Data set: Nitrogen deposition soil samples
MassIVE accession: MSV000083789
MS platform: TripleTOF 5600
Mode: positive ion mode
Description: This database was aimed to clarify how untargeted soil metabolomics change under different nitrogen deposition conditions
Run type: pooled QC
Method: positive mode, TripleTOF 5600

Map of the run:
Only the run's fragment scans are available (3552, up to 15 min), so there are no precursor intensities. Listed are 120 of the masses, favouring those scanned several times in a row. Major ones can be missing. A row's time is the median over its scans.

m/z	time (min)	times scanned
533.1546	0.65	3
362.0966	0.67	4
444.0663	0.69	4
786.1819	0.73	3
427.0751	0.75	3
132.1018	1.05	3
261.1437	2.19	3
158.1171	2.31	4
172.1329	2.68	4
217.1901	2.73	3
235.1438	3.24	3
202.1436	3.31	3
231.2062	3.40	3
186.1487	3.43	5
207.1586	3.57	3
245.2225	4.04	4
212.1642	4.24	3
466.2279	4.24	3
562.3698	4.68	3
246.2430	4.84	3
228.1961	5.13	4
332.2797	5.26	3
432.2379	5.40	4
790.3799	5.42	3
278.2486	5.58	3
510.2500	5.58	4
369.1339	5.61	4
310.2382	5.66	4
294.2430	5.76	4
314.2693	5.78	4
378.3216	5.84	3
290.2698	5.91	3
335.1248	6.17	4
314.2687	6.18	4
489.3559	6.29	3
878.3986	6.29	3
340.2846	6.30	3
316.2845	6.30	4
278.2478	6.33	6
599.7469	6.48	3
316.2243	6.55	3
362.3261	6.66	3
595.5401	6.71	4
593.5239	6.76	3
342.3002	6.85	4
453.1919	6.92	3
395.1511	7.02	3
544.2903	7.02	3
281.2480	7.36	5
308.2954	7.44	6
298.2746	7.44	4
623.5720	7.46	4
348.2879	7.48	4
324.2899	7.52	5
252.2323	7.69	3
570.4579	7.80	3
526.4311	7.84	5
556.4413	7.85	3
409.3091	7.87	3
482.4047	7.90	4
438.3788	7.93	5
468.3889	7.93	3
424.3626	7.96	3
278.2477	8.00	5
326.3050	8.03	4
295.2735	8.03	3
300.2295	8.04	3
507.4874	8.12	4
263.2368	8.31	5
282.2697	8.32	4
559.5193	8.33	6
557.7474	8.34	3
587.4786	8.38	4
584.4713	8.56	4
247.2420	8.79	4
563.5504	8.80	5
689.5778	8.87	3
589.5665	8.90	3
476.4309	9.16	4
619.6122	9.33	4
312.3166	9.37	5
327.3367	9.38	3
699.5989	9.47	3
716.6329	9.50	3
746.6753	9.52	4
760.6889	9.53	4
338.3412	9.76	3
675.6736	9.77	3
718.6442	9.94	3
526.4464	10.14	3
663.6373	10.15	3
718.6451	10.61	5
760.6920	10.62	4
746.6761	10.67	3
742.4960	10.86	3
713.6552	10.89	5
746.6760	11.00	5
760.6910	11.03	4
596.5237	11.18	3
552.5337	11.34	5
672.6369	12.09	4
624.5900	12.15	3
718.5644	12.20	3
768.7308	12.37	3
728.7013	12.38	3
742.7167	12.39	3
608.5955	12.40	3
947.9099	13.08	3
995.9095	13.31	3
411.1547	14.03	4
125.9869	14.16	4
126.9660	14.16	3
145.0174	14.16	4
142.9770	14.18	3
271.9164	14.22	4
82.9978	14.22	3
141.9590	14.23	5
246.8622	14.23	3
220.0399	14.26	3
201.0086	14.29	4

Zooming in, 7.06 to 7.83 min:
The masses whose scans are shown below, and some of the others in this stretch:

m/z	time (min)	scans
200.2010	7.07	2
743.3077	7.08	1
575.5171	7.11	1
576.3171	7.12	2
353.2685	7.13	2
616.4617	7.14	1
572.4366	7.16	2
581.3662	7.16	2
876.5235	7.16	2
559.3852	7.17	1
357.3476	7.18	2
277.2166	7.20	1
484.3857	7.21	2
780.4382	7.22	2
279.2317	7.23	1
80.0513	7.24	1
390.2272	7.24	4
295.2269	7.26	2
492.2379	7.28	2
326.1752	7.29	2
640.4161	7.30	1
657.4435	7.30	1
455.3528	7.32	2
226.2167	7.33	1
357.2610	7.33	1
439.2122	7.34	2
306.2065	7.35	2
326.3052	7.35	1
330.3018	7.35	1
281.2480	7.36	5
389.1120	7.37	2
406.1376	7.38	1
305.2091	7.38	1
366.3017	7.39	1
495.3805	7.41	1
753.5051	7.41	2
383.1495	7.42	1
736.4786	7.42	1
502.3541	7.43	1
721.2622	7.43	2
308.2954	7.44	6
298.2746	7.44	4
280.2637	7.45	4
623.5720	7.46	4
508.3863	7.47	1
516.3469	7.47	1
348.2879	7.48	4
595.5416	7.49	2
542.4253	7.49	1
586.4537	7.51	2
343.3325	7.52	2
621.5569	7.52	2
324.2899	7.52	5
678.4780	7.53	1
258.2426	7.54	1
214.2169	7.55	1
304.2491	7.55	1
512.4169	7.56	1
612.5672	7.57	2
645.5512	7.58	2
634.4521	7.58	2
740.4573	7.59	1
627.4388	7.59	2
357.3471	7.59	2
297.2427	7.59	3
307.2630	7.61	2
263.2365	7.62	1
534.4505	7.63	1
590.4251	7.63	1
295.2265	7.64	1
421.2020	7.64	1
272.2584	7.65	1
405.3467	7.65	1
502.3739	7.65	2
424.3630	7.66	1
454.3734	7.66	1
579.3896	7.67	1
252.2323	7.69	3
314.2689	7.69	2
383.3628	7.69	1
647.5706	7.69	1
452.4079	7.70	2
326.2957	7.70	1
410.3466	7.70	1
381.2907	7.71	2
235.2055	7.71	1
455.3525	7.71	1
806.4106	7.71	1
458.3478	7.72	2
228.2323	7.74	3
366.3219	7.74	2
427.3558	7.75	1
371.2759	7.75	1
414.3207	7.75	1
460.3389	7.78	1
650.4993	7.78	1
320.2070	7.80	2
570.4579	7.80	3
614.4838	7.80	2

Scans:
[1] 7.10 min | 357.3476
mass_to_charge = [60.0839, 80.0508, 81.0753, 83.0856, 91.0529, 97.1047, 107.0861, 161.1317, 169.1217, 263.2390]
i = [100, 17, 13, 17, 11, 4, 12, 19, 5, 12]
Ion formula probably C21H45N2O2+. A better scan would help confirm this. Some main peaks are unassigned, so the spectrum may be mixed.

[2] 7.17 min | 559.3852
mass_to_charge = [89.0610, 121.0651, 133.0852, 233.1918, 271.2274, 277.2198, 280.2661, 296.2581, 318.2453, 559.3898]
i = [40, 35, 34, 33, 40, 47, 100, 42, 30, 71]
Composition C30H55O9+; not identified further. This ion alone may not settle the call.

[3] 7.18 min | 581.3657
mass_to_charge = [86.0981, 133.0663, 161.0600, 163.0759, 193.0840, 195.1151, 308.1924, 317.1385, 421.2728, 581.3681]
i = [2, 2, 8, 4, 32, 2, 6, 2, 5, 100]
C30H54NaO9+; most likely C30H54O9 as [M+Na]+. No structure assigned. This ion alone may not settle the call.
Peak assignments:
- 581.3681 C30H54NaO9+ (precursor)
- 193.0840 C9H14NaO3+
- 163.0759 C10H11O2+
- 161.0600 C10H9O2+
- 133.0663 C9H9O+

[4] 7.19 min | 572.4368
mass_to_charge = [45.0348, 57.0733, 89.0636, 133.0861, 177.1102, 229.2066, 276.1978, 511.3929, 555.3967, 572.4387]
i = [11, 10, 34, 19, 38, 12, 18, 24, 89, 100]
Ion formula probably C28H62NO10+.

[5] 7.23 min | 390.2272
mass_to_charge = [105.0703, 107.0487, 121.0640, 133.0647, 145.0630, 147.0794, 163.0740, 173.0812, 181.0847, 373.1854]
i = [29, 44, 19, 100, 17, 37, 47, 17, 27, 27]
Composition C22H32NO5+; not identified further.
Peak assignments:
- 181.0847 C10H13O3+
- 173.0812 C8H13O4+
- 163.0740 C10H11O2+
- 147.0794 C10H11O+
- 133.0647 C9H9O+
- 121.0640 C8H9O+
- 107.0487 C7H7O+
- 105.0703 C8H9+

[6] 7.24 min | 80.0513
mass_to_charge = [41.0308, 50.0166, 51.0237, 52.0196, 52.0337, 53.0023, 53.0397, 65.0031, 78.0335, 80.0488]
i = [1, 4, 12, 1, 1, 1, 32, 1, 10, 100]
Composition C5H6N+; not identified further.
Peak assignments:
- 80.0488 C5H6N+ (precursor)
- 53.0397 C4H5+ (HCN lost)
- 51.0237 C4H3+ (CH3N lost)

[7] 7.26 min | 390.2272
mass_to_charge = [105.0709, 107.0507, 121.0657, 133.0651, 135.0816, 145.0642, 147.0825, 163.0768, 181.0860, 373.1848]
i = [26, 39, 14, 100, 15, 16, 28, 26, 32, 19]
Composition C22H32NO5+; not identified further.
Peak assignments:
- 181.0860 C10H13O3+
- 163.0768 C10H11O2+
- 145.0642 C10H9O+
- 135.0816 C9H11O+
- 133.0651 C9H9O+
- 121.0657 C8H9O+
- 107.0507 C7H7O+
- 105.0709 C8H9+

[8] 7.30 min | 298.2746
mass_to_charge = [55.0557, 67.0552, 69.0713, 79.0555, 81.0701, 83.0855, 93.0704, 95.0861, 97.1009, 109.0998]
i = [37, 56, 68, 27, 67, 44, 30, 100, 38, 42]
Composition C18H36NO2+; not identified further.
Peak assignments:
- 109.0998 C8H13+ (C10H23NO2 lost)
- 97.1009 C7H13+
- 95.0861 C7H11+
- 93.0704 C7H9+
- 83.0855 C6H11+
- 81.0701 C6H9+
- 79.0555 C6H7+
- 69.0713 C5H9+
- 67.0552 C5H7+
- 55.0557 C4H7+

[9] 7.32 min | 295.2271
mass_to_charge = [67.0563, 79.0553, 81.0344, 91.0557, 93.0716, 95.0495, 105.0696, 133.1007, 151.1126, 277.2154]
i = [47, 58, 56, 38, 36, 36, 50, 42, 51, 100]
Composition C18H31O3+; not identified further.
Peak assignments:
- 277.2154 C18H29O2+ (H2O lost)
- 151.1126 C10H15O+ (C8H16O2 lost)
- 133.1007 C10H13+ (C8H18O3 lost)
- 105.0696 C8H9+ (C10H22O3 lost)
- 95.0495 C6H7O+
- 91.0557 C7H7+
- 81.0344 C5H5O+
- 79.0553 C6H7+

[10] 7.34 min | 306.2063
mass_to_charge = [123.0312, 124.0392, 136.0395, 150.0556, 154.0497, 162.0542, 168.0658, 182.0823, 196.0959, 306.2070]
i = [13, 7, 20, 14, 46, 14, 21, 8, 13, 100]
C18H28NO3+; most likely C18H27NO3 as [M+H]+. No structure assigned.
Ranked candidates for C18H27NO3 [M+H]+:
- C=CC1(C)CC(C)CC(C)C1c1c(OC)ccn(OC)c1=O (0.09)
- CCC1Oc2ccn(OC)c(=O)c2C2C(C)CC(C)CC12C (in silico) (0.09)
- C=CC1(C)CC(C)CC(C)C1c1c(OC)n(OC)ccc1=O (0.04)
- CCCC1Oc2ccn(O)c(=O)c2C2C(C)CC(C)CC12C (in silico) (0.03)
- other (0.75)
Peak assignments:
- 306.2070 C18H28NO3+ (precursor)
- 196.0959 C10H14NO3+ (C8H14 lost)
- 182.0823 C9H12NO3+ (C9H16 lost)
- 168.0658 C8H10NO3+ (C10H18 lost)
- 162.0542 C9H8NO2+ (C9H20O lost)
- 154.0497 C7H8NO3+ (C11H20 lost)
- 150.0556 C8H8NO2+ (C10H20O lost)
- 136.0395 C7H6NO2+ (C11H22O lost)
- 124.0392 C6H6NO2+ (C12H22O lost)

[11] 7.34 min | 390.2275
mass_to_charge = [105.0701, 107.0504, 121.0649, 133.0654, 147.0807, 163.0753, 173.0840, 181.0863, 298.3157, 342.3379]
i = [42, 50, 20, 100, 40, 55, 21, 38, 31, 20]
Composition C22H32NO5+; not identified further.
Peak assignments:
- 181.0863 C10H13O3+
- 163.0753 C10H11O2+
- 147.0807 C10H11O+
- 133.0654 C9H9O+
- 121.0649 C8H9O+
- 107.0504 C7H7O+
- 105.0701 C8H9+

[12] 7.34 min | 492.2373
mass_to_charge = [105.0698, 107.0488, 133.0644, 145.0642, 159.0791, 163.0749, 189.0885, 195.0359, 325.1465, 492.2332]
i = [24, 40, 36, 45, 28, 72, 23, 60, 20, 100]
Composition C29H34NO6+; not identified further.
Peak assignments:
- 492.2332 C29H34NO6+ (precursor)
- 163.0749 C10H11O2+
- 159.0791 C11H11O+
- 145.0642 C10H9O+
- 133.0644 C9H9O+
- 107.0488 C7H7O+
- 105.0698 C8H9+

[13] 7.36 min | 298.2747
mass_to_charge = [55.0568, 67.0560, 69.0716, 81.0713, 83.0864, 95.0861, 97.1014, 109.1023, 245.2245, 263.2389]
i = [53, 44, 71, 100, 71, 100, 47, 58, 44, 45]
Composition C18H36NO2+; not identified further.
Peak assignments:
- 263.2389 C18H31O+ (H2O + NH3 lost)
- 245.2245 C18H29+ (2 H2O + NH3 lost)
- 109.1023 C8H13+ (C10H23NO2 lost)
- 97.1014 C7H13+
- 95.0861 C7H11+
- 83.0864 C6H11+
- 81.0713 C6H9+

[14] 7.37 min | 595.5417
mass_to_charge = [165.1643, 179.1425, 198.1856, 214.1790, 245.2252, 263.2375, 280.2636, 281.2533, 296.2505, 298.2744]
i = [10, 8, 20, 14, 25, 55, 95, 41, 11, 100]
Composition C36H71N2O4+; not identified further.
Peak assignments:
- 298.2744 C18H36NO2+
- 280.2636 C18H34NO+
- 263.2375 C18H31O+
- 245.2252 C18H29+
- 214.1790 C12H24NO2+
- 198.1856 C12H24NO+
- 179.1425 C12H19O+
- 165.1643 C12H21+

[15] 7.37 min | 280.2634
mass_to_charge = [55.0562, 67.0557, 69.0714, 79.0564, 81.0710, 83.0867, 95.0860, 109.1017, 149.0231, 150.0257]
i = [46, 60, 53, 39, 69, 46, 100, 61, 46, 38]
Composition C18H34NO+; not identified further.
Peak assignments:
- 109.1017 C8H13+ (C10H21NO lost)
- 95.0860 C7H11+ (C11H23NO lost)
- 83.0867 C6H11+ (C12H23NO lost)
- 81.0710 C6H9+ (C12H25NO lost)
- 69.0714 C5H9+
- 67.0557 C5H7+

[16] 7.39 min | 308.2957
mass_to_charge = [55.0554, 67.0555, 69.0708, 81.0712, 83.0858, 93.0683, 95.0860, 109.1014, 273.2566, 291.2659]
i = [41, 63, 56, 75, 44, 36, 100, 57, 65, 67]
Composition C20H38NO+; not identified further.
Peak assignments:
- 291.2659 C20H35O+ (NH3 lost)
- 273.2566 C20H33+ (H2O + NH3 lost)
- 109.1014 C8H13+ (C12H25NO lost)
- 95.0860 C7H11+
- 83.0858 C6H11+
- 81.0712 C6H9+
- 69.0708 C5H9+
- 67.0555 C5H7+
- 55.0554 C4H7+

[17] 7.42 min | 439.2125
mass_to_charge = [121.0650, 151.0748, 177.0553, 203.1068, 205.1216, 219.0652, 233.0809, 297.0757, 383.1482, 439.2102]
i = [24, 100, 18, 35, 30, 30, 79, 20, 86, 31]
C26H31O6+; most likely C26H30O6 as [M+H]+. No structure assigned.
Peak assignments:
- 439.2102 C26H31O6+ (precursor)
- 383.1482 C22H23O6+ (C4H8 lost)
- 297.0757 C17H13O5+ (C9H18O lost)
- 233.0809 C13H13O4+
- 219.0652 C12H11O4+
- 205.1216 C13H17O2+
- 203.1068 C13H15O2+
- 177.0553 C10H9O3+
- 151.0748 C9H11O2+
- 121.0650 C8H9O+

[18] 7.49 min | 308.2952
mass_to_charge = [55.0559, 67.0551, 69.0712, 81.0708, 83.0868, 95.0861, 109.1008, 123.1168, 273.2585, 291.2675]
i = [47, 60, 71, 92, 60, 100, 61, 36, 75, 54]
Composition C20H38NO+; not identified further.
Peak assignments:
- 291.2675 C20H35O+ (NH3 lost)
- 273.2585 C20H33+ (H2O + NH3 lost)
- 123.1168 C9H15+ (C11H23NO lost)
- 109.1008 C8H13+ (C12H25NO lost)
- 95.0861 C7H11+
- 83.0868 C6H11+
- 81.0708 C6H9+
- 69.0712 C5H9+
- 67.0551 C5H7+

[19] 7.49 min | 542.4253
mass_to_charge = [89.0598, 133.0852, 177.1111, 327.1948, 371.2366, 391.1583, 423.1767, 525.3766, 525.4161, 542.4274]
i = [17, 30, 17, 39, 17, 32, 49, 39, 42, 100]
Composition C27H60NO9+; not identified further. A better scan would help confirm this. Some main peaks are unassigned, so the spectrum may be mixed.

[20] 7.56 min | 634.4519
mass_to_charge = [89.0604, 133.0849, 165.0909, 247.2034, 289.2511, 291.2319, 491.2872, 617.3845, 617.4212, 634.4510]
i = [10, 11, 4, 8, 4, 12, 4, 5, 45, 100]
Tentative: Nonoxynol-9 (C33H60O10, [M+NH4]+), CCCCCCCCCc1ccc(OCCOCCOCCOCCOCCOCCOCCOCCOCCO)cc1, or a close isomer.
Peak assignments:
- 634.4510 C33H64NO10+ (precursor)
- 617.4212 C33H61O10+ (NH3 lost)
- 491.2872 C24H43O10+ (C9H21N lost)
- 291.2319 C19H31O2+
- 165.0909 C10H13O2+
- 133.0849 C6H13O3+
- 89.0604 C4H9O2+

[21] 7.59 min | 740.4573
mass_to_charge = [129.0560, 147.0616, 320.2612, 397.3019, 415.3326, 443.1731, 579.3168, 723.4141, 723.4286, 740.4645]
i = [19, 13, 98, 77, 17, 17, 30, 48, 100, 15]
Neutral losses: NH3 to 723.4286. Tentative formulas, best first: C49H59FN3O2+ 0.12.

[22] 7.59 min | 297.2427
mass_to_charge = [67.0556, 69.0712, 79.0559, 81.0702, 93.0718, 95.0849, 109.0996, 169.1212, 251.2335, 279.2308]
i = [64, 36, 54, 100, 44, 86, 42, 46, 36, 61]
Composition C18H33O3+; not identified further.
Peak assignments:
- 279.2308 C18H31O2+ (H2O lost)
- 169.1212 C10H17O2+ (C8H16O lost)
- 95.0849 C7H11+
- 81.0702 C6H9+
- 69.0712 C5H9+
- 67.0556 C5H7+

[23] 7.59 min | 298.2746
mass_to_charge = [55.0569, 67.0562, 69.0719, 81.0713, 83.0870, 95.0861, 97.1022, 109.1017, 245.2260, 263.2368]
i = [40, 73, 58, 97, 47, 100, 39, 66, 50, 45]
Composition C18H36NO2+; not identified further.
Peak assignments:
- 263.2368 C18H31O+ (H2O + NH3 lost)
- 245.2260 C18H29+ (2 H2O + NH3 lost)
- 109.1017 C8H13+ (C10H23NO2 lost)
- 97.1022 C7H13+
- 95.0861 C7H11+
- 83.0870 C6H11+
- 81.0713 C6H9+

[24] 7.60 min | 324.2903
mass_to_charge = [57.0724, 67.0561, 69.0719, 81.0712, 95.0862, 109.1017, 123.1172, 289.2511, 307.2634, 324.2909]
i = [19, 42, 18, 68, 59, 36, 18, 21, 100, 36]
Composition C20H38NO2+; not identified further.
Peak assignments:
- 324.2909 C20H38NO2+ (precursor)
- 307.2634 C20H35O2+ (NH3 lost)
- 289.2511 C20H33O+ (H2O + NH3 lost)
- 123.1172 C9H15+
- 109.1017 C8H13+
- 95.0862 C7H11+
- 81.0712 C6H9+

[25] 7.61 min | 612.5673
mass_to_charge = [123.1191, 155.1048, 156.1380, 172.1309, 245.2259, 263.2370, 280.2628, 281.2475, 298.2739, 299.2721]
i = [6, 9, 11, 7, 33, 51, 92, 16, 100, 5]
Composition C36H74N3O4+; not identified further. This ion alone may not settle the call.
Peak assignments:
- 298.2739 C18H36NO2+
- 281.2475 C18H33O2+
- 280.2628 C18H34NO+
- 263.2370 C18H31O+
- 245.2259 C18H29+
- 156.1380 C9H18NO+

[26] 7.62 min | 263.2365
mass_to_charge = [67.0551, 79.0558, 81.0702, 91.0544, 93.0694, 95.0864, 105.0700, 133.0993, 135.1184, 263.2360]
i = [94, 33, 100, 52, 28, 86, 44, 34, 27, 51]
Composition C18H31O+; not identified further.
Peak assignments:
- 263.2360 C18H31O+ (precursor)
- 135.1184 C10H15+ (C8H16O lost)
- 105.0700 C8H9+ (C10H22O lost)
- 95.0864 C7H11+ (C11H20O lost)
- 93.0694 C7H9+ (C11H22O lost)
- 91.0544 C7H7+ (C11H24O lost)
- 81.0702 C6H9+ (C12H22O lost)
- 79.0558 C6H7+ (C12H24O lost)
- 67.0551 C5H7+ (C13H24O lost)

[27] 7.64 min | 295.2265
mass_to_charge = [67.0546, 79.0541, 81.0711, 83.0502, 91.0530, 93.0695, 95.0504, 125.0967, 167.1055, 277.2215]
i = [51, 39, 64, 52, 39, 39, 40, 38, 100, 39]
C18H31O3+; most likely C18H30O3 as [M+H]+. No structure assigned.
Peak assignments:
- 167.1055 C10H15O2+ (C8H16O lost)
- 125.0967 C8H13O+ (C10H18O2 lost)
- 95.0504 C6H7O+
- 93.0695 C7H9+
- 91.0530 C7H7+
- 83.0502 C5H7O+
- 81.0711 C6H9+
- 79.0541 C6H7+
- 67.0546 C5H7+

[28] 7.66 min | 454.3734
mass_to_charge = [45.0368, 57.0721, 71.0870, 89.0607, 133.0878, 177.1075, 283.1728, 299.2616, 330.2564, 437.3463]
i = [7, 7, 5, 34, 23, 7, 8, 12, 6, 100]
Composition C23H52NO7+; not identified further.
Peak assignments:
- 437.3463 C23H49O7+ (NH3 lost)
- 283.1728 C12H27O7+ (C11H25N lost)
- 89.0607 C4H9O2+
- 71.0870 C5H11+

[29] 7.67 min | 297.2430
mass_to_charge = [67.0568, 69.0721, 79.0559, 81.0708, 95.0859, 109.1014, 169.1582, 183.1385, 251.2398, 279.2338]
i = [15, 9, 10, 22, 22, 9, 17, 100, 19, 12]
Composition C18H33O3+; not identified further.
Peak assignments:
- 279.2338 C18H31O2+ (H2O lost)
- 183.1385 C11H19O2+ (C7H14O lost)
- 169.1582 C11H21O+ (C7H12O2 lost)
- 109.1014 C8H13+ (C10H20O3 lost)
- 95.0859 C7H11+
- 81.0708 C6H9+

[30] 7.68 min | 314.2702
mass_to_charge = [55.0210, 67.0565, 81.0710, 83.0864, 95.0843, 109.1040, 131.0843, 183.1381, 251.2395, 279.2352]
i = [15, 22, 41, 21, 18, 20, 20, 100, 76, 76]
Composition C18H36NO3+; not identified further.
Peak assignments:
- 251.2395 C17H31O+ (CH5NO2 lost)
- 183.1381 C11H19O2+ (C7H17NO lost)
- 131.0843 C10H11+
- 95.0843 C7H11+
- 83.0864 C6H11+
- 81.0710 C6H9+

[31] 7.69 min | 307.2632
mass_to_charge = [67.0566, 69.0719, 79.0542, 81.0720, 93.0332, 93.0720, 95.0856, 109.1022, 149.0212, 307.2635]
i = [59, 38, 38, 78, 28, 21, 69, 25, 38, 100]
Composition C20H35O2+; not identified further.

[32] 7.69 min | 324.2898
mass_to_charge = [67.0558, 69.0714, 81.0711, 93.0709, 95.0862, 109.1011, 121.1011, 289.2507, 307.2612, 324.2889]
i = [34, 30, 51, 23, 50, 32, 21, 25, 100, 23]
Composition C20H38NO2+; not identified further.
Peak assignments:
- 324.2889 C20H38NO2+ (precursor)
- 307.2612 C20H35O2+ (NH3 lost)
- 289.2507 C20H33O+ (H2O + NH3 lost)
- 121.1011 C9H13+
- 109.1011 C8H13+
- 95.0862 C7H11+
- 93.0709 C7H9+
- 81.0711 C6H9+
- 69.0714 C5H9+
- 67.0558 C5H7+

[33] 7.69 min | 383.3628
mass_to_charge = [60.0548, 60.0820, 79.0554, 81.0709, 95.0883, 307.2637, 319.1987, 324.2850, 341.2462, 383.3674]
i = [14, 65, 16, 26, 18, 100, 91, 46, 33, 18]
Ion formula probably C23H47N2O2+. Some main peaks are unassigned, so the spectrum may be mixed.

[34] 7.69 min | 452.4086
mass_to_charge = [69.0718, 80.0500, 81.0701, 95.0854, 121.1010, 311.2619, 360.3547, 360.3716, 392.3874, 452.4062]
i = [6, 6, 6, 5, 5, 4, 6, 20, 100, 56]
C28H54NO3+; most likely C28H53NO3 as [M+H]+. No structure assigned.
Peak assignments:
- 452.4062 C28H54NO3+ (precursor)
- 392.3874 C26H50NO+ (C2H4O2 lost)
- 121.1010 C9H13+
- 95.0854 C7H11+
- 81.0701 C6H9+
- 80.0500 C5H6N+

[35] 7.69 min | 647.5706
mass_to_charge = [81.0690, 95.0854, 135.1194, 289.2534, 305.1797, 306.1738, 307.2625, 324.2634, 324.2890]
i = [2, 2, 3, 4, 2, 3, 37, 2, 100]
Ion formula probably C40H75N2O4+.
Peak assignments:
- 324.2890 C20H38NO2+
- 307.2625 C20H35O2+
- 289.2534 C20H33O+

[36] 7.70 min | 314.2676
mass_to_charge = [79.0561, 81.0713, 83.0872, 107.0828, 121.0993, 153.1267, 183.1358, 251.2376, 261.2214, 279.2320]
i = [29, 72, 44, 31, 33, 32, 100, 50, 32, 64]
Composition C18H36NO3+; not identified further. A better scan would help confirm this. Some main peaks are unassigned, so the spectrum may be mixed.

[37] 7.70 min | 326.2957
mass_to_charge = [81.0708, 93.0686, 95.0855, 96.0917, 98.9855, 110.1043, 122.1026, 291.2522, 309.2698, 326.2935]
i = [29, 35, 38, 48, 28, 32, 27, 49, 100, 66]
Ion formula probably C20H38NO2+. The selected precursor is its M+2 isotope peak.

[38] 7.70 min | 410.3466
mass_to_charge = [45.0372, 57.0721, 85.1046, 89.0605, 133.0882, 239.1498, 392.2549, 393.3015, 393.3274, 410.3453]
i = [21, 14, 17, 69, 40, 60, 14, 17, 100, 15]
Composition C21H48NO6+; not identified further. A better scan would help confirm this.

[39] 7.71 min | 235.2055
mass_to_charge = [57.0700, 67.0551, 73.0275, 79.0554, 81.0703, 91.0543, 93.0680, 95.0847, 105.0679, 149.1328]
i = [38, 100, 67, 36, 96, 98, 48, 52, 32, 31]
Composition C16H27O+; not identified further.
Peak assignments:
- 149.1328 C11H17+ (C5H10O lost)
- 95.0847 C7H11+ (C9H16O lost)
- 91.0543 C7H7+ (C9H20O lost)
- 81.0703 C6H9+ (C10H18O lost)
- 79.0554 C6H7+ (C10H20O lost)
- 67.0551 C5H7+ (C11H20O lost)
- 57.0700 C4H9+ (C12H18O lost)

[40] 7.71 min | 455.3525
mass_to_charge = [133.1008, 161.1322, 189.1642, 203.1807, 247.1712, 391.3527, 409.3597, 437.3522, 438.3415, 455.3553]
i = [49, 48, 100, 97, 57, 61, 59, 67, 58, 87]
Composition C30H47O3+; not identified further.

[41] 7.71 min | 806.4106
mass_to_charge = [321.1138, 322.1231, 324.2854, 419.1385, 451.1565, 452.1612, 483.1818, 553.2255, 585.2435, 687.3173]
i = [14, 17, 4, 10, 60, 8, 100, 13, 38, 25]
Ion formula probably C45H60NO12+.
Peak assignments:
- 687.3173 C40H47O10+ (C5H13NO2 lost)
- 585.2435 C35H37O8+
- 553.2255 C27H37O12+
- 483.1818 C30H27O6+
- 451.1565 C22H27O10+
- 322.1231 C23H16NO+
- 321.1138 C20H17O4+

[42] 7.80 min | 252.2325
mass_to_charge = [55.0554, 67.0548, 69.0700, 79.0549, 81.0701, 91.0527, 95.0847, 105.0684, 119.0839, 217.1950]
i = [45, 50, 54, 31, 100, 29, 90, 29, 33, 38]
Composition C16H30NO+; not identified further. Class: Fatty Acyls.
Peak assignments:
- 217.1950 C16H25+ (H2O + NH3 lost)
- 95.0847 C7H11+ (C9H19NO lost)
- 81.0701 C6H9+ (C10H21NO lost)
- 79.0549 C6H7+ (C10H23NO lost)
- 69.0700 C5H9+ (C11H21NO lost)
- 67.0548 C5H7+ (C11H23NO lost)
- 55.0554 C4H7+ (C12H23NO lost)

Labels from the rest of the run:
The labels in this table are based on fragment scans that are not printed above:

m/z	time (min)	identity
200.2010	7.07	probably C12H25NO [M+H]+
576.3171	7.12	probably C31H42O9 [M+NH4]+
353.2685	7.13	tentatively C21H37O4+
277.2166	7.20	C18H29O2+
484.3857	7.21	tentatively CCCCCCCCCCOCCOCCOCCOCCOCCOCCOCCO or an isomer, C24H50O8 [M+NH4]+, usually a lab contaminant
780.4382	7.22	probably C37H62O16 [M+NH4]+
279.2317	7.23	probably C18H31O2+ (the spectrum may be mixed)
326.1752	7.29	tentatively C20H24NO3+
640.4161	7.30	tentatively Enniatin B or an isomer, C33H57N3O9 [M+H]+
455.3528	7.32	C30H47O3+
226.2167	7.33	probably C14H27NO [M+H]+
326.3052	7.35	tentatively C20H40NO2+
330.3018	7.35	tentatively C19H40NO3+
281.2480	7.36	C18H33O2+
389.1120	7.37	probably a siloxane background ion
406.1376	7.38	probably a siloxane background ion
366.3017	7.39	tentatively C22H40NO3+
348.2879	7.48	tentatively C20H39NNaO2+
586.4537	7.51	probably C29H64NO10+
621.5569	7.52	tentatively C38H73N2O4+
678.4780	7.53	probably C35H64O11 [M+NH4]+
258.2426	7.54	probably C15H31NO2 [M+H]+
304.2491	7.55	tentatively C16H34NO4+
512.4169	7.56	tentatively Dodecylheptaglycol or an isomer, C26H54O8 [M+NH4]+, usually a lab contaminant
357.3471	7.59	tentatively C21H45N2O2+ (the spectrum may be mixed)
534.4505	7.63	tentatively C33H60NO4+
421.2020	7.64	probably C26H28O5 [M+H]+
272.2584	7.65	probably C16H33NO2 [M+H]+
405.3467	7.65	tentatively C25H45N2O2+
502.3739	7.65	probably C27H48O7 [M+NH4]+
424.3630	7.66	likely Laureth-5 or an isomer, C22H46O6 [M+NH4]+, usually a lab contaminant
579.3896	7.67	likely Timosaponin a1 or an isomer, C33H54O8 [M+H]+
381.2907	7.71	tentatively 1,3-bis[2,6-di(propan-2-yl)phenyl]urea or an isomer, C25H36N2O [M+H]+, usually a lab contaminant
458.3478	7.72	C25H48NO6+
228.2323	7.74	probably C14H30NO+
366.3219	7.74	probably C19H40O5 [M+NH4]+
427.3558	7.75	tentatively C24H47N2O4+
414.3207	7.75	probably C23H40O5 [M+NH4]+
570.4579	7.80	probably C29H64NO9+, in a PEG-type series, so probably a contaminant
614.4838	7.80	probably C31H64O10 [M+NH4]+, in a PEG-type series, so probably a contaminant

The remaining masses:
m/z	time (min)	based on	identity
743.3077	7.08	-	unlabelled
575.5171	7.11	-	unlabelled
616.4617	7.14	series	probably an ethoxylated polymer, in a series with steps of C2H4O
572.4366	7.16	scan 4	tentatively C28H62NO10+, in a PEG-type series, so probably a contaminant
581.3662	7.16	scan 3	probably C30H54O9 [M+Na]+
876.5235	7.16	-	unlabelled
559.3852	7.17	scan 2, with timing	probably [M+H]+ of the molecule that gives 581.3662 (C30H54O9)
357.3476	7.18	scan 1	tentatively C21H45N2O2+ (the spectrum may be mixed)
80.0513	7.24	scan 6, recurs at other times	C5H6N+ (perhaps background, or a peak's tail)
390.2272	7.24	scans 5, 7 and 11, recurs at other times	C22H32NO5+ (perhaps background, or a peak's tail)
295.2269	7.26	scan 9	C18H31O3+
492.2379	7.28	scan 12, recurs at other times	C29H34NO6+ (perhaps background, or a peak's tail)
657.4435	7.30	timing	probably [M+NH4]+ of the molecule that gives 640.4161 (tentatively Enniatin B or an isomer)
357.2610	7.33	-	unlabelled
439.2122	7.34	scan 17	probably C26H30O6 [M+H]+
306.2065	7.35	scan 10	probably C18H27NO3 [M+H]+
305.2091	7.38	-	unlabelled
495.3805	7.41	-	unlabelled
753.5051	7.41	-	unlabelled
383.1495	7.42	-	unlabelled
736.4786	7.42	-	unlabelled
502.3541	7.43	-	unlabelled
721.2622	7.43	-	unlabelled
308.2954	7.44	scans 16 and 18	C20H38NO+
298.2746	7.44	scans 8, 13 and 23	C18H36NO2+
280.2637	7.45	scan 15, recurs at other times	C18H34NO+ (perhaps background, or a peak's tail)
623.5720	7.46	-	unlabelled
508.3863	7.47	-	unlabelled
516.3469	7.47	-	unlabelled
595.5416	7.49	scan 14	C36H71N2O4+
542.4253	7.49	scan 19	probably C27H60NO9+ (the spectrum may be mixed)
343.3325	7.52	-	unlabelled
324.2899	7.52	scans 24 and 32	C20H38NO2+
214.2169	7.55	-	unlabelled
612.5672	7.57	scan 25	probably C36H74N3O4+
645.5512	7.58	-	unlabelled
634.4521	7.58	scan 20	tentatively Nonoxynol-9 or an isomer, C33H60O10 [M+NH4]+, usually a lab contaminant
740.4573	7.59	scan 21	unlabelled
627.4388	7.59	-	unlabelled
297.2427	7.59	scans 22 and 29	C18H33O3+
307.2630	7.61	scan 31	probably C20H35O2+
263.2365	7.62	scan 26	C18H31O+
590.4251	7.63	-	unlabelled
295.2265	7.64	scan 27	probably C18H30O3 [M+H]+
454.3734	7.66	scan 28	C23H52NO7+
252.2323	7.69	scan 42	C16H30NO+
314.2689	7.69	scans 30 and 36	C18H36NO3+
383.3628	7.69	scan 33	tentatively C23H47N2O2+ (the spectrum may be mixed)
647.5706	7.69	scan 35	tentatively C40H75N2O4+
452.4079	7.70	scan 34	probably C28H53NO3 [M+H]+
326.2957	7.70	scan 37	perhaps an isotope peak of C20H38NO2+
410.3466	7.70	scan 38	probably C21H48NO6+
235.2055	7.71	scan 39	C16H27O+
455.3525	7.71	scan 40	probably C30H47O3+
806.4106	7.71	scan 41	tentatively C45H60NO12+
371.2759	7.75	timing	probably [M+Na]+ of the molecule that gives 366.3219 (C19H40O5)
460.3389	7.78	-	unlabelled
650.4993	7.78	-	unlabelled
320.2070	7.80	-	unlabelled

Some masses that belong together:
- At 7.16 min, 2 masses probably come from one molecule, C30H54O9: 581.3662 [M+Na]+ and 559.3852 [M+H]+.
- At 7.30 min, 2 masses probably come from one molecule, tentatively Enniatin B or an isomer (C33H57N3O9): 640.4161 [M+H]+ and 657.4435 [M+NH4]+.
- At 7.74 min, 2 masses probably come from one molecule, C19H40O5: 366.3219 [M+NH4]+ and 371.2759 [M+Na]+.